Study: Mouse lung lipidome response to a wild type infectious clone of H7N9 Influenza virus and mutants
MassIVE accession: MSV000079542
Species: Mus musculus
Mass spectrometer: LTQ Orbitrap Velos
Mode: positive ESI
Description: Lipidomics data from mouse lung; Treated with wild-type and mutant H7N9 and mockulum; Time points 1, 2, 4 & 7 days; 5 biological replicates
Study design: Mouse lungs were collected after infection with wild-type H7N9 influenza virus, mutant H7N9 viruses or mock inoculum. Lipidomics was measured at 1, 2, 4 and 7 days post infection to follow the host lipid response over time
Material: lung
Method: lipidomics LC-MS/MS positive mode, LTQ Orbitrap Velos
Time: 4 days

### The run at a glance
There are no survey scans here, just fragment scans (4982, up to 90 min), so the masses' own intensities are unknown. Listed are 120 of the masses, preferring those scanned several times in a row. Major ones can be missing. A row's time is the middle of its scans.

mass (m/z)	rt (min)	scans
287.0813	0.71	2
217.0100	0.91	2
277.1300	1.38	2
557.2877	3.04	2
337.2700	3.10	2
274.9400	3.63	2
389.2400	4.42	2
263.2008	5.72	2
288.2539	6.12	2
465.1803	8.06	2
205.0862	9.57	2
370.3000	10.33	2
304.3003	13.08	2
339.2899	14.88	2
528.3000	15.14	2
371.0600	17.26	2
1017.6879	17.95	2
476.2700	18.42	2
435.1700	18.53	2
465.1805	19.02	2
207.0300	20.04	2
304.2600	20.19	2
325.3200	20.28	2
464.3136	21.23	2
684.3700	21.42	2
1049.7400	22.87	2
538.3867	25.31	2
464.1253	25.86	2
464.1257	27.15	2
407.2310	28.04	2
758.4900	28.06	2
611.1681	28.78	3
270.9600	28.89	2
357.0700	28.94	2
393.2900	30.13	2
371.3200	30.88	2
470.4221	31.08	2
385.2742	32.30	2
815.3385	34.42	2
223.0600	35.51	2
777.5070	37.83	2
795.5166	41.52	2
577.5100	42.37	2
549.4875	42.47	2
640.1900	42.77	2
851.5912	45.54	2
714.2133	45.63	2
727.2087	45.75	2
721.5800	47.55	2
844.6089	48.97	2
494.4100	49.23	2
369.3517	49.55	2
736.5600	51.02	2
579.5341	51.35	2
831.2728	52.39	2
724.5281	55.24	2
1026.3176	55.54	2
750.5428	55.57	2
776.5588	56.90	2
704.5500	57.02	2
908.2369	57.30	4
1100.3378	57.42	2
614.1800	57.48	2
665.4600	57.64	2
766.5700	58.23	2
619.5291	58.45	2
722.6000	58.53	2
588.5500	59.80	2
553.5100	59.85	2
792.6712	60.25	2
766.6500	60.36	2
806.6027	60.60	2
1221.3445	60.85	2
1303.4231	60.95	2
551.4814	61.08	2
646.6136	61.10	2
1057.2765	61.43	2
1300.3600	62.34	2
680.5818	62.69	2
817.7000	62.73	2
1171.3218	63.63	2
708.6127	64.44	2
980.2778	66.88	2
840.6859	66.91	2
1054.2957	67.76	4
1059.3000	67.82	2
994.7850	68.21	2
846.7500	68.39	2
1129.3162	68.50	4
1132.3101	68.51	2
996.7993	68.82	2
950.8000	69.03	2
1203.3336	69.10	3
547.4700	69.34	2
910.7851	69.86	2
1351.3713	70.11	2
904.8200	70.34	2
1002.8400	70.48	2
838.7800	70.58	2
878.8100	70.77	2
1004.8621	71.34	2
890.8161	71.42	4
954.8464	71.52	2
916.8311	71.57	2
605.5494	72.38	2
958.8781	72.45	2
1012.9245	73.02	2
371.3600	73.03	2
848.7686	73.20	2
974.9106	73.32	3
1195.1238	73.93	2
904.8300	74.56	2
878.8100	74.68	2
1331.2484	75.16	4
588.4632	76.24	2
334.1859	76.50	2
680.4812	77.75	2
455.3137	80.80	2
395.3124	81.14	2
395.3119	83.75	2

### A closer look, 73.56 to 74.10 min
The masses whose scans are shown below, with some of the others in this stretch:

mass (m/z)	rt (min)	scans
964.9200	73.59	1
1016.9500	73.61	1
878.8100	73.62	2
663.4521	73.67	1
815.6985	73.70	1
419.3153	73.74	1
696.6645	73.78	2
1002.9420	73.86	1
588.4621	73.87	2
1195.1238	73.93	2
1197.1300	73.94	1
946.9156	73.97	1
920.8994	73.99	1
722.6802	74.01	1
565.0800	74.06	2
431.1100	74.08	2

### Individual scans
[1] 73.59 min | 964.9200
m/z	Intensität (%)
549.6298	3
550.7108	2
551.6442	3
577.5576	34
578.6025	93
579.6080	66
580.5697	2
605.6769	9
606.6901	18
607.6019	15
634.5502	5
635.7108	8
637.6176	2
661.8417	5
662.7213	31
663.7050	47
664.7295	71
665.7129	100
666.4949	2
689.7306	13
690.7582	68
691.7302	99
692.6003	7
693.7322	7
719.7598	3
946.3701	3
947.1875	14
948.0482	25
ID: Ion formula probably C61H120NO6+. The selected precursor is its M+2 isotope peak.

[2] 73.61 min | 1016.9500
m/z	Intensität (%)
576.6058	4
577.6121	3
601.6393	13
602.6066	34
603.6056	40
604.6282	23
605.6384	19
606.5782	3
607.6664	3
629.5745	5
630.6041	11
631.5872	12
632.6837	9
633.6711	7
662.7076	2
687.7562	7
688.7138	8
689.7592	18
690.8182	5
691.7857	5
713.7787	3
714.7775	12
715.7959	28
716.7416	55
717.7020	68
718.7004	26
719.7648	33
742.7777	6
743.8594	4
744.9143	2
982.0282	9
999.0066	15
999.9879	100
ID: Ion formula probably C65H124NO6+. The selected precursor is its M+2 isotope peak.

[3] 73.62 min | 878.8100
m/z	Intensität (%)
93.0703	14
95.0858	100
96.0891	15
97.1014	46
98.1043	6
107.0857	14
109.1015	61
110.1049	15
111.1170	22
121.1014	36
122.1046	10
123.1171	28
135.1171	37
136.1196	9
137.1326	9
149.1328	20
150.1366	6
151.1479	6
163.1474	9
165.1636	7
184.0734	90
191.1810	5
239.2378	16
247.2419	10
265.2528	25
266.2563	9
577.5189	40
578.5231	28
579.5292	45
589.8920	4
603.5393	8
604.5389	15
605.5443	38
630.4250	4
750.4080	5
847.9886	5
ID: Low-mass fragments fit 165.1636 C12H21+, 151.1479 C11H19+, 149.1328 C11H17+, 137.1326 C10H17+, 135.1171 C10H15+, 123.1171 C9H15+, 121.1014 C9H13+, 111.1170 C8H15+, 109.1015 C8H13+, 107.0857 C8H11+, 97.1014 C7H13+, 95.0858 C7H11+, 93.0703 C7H9+.

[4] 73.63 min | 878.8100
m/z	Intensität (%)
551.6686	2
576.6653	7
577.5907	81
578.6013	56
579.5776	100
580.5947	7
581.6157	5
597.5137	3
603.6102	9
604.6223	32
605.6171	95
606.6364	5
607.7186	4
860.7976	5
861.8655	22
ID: Ion formula probably C55H106NO6+. The selected precursor is its M+2 isotope peak.

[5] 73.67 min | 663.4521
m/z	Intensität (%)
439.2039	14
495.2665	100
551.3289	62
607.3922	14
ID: Likely Tris(2,4-di-tert-butylphenyl)phosphate, CC(C)(C)c1ccc(OP(=O)(Oc2ccc(C(C)(C)C)cc2C(C)(C)C)Oc2ccc(C(C)(C)C)cc2C(C)(C)C)c(C(C)(C)C)c1 (C42H63O4P, [M+H]+). (p = 0.80). Likely class: Organic phosphoric acids and derivatives.
Candidates for C42H63O4P [M+H]+, with the chance of each:
  0.80 Tris(2,4-di-tert-butylphenyl)phosphate, CC(C)(C)c1ccc(OP(=O)(Oc2ccc(C(C)(C)C)cc2C(C)(C)C)Oc2ccc(C(C)(C)C)cc2C(C)(C)C)c(C(C)(C)C)c1
  0.04 tris(3,5-ditert-butylphenyl) phosphate, CC(C)(C)c1cc(OP(=O)(Oc2cc(C(C)(C)C)cc(C(C)(C)C)c2)Oc2cc(C(C)(C)C)cc(C(C)(C)C)c2)cc(C(C)(C)C)c1
  0.16 none of these
Peaks:
  439.2039 = C26H32O4P+
  495.2665 = C30H40O4P+
  551.3289 = C34H48O4P+
  607.3922 = C38H56O4P+ loss of C4H8

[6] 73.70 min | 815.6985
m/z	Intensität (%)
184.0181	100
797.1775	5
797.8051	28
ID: Ion formula probably C47H96N2O6P+. A better scan would help confirm this.

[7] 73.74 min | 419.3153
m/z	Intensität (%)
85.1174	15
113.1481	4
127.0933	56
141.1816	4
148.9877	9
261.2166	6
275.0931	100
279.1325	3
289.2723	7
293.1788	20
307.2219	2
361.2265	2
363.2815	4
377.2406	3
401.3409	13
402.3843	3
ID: Ion formula C26H43O4+; adduct and structure open. A better scan would help confirm this. Much of the strong signal is not assigned to this ion.

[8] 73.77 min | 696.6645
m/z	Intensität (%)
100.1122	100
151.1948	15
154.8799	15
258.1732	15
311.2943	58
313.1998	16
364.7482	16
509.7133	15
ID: Ion formula probably C47H86NO2+. (p = 0.77).
Peaks:
  311.2943 = C20H39O2+

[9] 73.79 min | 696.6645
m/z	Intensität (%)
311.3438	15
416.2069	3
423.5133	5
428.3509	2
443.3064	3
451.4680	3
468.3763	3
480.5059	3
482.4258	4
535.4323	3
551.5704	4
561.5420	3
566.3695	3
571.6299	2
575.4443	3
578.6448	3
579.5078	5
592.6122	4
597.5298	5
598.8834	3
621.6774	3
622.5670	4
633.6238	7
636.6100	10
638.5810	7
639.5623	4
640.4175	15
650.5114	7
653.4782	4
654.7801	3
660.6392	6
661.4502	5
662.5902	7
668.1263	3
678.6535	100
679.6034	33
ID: Ion formula probably C47H86NO2+. (p = 0.80).
Peaks:
  636.6100 = C44H78NO+ loss of C3H8O
  678.6535 = C47H84NO+ loss of H2O

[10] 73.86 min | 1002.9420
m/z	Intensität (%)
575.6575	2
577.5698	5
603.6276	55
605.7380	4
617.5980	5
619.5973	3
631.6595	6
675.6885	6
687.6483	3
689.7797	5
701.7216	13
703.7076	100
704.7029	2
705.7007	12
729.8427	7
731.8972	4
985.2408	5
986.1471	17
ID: Ion formula probably C64H124NO6+.

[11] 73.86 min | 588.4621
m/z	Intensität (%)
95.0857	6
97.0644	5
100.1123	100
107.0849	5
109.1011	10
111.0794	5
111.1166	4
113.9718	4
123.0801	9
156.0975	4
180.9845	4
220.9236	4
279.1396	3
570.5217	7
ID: Low-mass fragments fit 109.1011 C8H13+, 100.1123 C6H14N+, 95.0857 C7H11+.

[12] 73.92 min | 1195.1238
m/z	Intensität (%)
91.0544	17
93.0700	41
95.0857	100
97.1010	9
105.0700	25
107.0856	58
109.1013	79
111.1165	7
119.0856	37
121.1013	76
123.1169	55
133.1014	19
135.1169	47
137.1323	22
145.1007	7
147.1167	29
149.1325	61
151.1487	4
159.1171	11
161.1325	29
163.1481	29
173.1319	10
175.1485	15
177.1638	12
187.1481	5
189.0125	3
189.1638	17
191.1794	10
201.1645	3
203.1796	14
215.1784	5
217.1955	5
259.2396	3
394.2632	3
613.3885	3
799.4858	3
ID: Low-mass fragments fit 173.1319 C13H17+, 163.1481 C12H19+, 161.1325 C12H17+, 159.1171 C12H15+, 149.1325 C11H17+, 147.1167 C11H15+, 145.1007 C11H13+, 137.1323 C10H17+, 135.1169 C10H15+, 133.1014 C10H13+, 123.1169 C9H15+, 121.1013 C9H13+, 119.0856 C9H11+, 111.1165 C8H15+, 109.1013 C8H13+, 107.0856 C8H11+, 105.0700 C8H9+, 97.1010 C7H13+, 95.0857 C7H11+, 93.0700 C7H9+, 91.0544 C7H7+.

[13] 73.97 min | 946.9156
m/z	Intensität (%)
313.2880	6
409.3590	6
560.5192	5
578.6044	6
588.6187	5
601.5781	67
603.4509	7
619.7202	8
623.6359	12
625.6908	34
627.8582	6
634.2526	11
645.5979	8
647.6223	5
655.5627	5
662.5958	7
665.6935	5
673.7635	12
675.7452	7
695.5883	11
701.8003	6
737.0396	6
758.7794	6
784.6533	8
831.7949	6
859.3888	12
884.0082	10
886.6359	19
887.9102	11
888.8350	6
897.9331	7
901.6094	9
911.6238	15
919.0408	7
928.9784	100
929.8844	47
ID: Ion formula probably C61H120NO5+. A better scan would help confirm this.

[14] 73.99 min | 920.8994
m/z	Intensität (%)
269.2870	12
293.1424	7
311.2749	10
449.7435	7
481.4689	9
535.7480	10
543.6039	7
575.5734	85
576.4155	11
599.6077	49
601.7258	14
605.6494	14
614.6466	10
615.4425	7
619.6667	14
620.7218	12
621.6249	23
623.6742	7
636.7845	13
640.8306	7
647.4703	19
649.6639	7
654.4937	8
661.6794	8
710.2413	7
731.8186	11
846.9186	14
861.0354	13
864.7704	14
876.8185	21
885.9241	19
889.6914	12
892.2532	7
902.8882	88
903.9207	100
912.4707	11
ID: Ion formula probably C59H118NO5+.

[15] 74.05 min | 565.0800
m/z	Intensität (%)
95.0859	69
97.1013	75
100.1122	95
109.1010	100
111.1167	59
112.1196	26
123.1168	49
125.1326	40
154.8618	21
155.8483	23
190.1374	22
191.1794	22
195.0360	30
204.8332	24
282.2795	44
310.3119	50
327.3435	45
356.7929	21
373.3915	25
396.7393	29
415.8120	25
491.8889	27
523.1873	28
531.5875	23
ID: [M+H]+ of C16H26N2O16P2; a weak lead is dTDP-D-glucose, Cc1cn(C2CC(O)C(COP(=O)(O)OP(=O)(O)OC3OC(CO)C(O)C(O)C3O)O2)c(=O)[nH]c1=O or something close to it. A better scan would help confirm this. (p = 0.53).
Peaks:
  95.0859 = C7H11+
  97.1013 = C7H13+
  100.1122 = C6H14N+
  109.1010 = C8H13+
  111.1167 = C8H15+
  123.1168 = C9H15+
  125.1326 = C9H17+
  191.1794 = C14H23+

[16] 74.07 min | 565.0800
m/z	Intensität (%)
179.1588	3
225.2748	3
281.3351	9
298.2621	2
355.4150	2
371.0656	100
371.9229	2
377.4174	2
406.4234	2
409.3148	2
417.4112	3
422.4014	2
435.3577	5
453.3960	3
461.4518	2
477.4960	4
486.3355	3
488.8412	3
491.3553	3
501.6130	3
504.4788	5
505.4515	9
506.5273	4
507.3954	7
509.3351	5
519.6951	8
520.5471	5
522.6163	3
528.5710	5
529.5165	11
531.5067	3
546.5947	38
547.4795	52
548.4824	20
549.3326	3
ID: Ion formula probably C16H27N2O16P2+. A better scan would help confirm this.

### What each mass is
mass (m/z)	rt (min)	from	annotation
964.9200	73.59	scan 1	perhaps an isotope peak of C61H120NO6+
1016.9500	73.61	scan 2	perhaps an isotope peak of C65H124NO6+
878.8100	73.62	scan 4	perhaps an isotope peak of C55H106NO6+
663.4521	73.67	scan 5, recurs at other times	likely Tris(2,4-di-tert-butylphenyl)phosphate, C42H63O4P [M+H]+, usually a lab contaminant (perhaps background, or a peak's tail)
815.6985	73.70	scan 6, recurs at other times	tentatively C47H96N2O6P+ (perhaps background, or a peak's tail)
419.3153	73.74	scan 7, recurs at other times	probably C26H43O4+ (the spectrum may be mixed) (perhaps background, or a peak's tail)
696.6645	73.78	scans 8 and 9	tentatively C47H86NO2+
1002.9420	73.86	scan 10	tentatively C64H124NO6+
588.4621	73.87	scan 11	unknown
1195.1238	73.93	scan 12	unknown
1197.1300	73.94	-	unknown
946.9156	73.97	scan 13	tentatively C61H120NO5+
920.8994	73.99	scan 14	tentatively C59H118NO5+
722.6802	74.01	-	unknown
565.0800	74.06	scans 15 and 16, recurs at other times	tentatively dTDP-D-glucose or an isomer, C16H26N2O16P2 [M+H]+ (perhaps background, or a peak's tail)
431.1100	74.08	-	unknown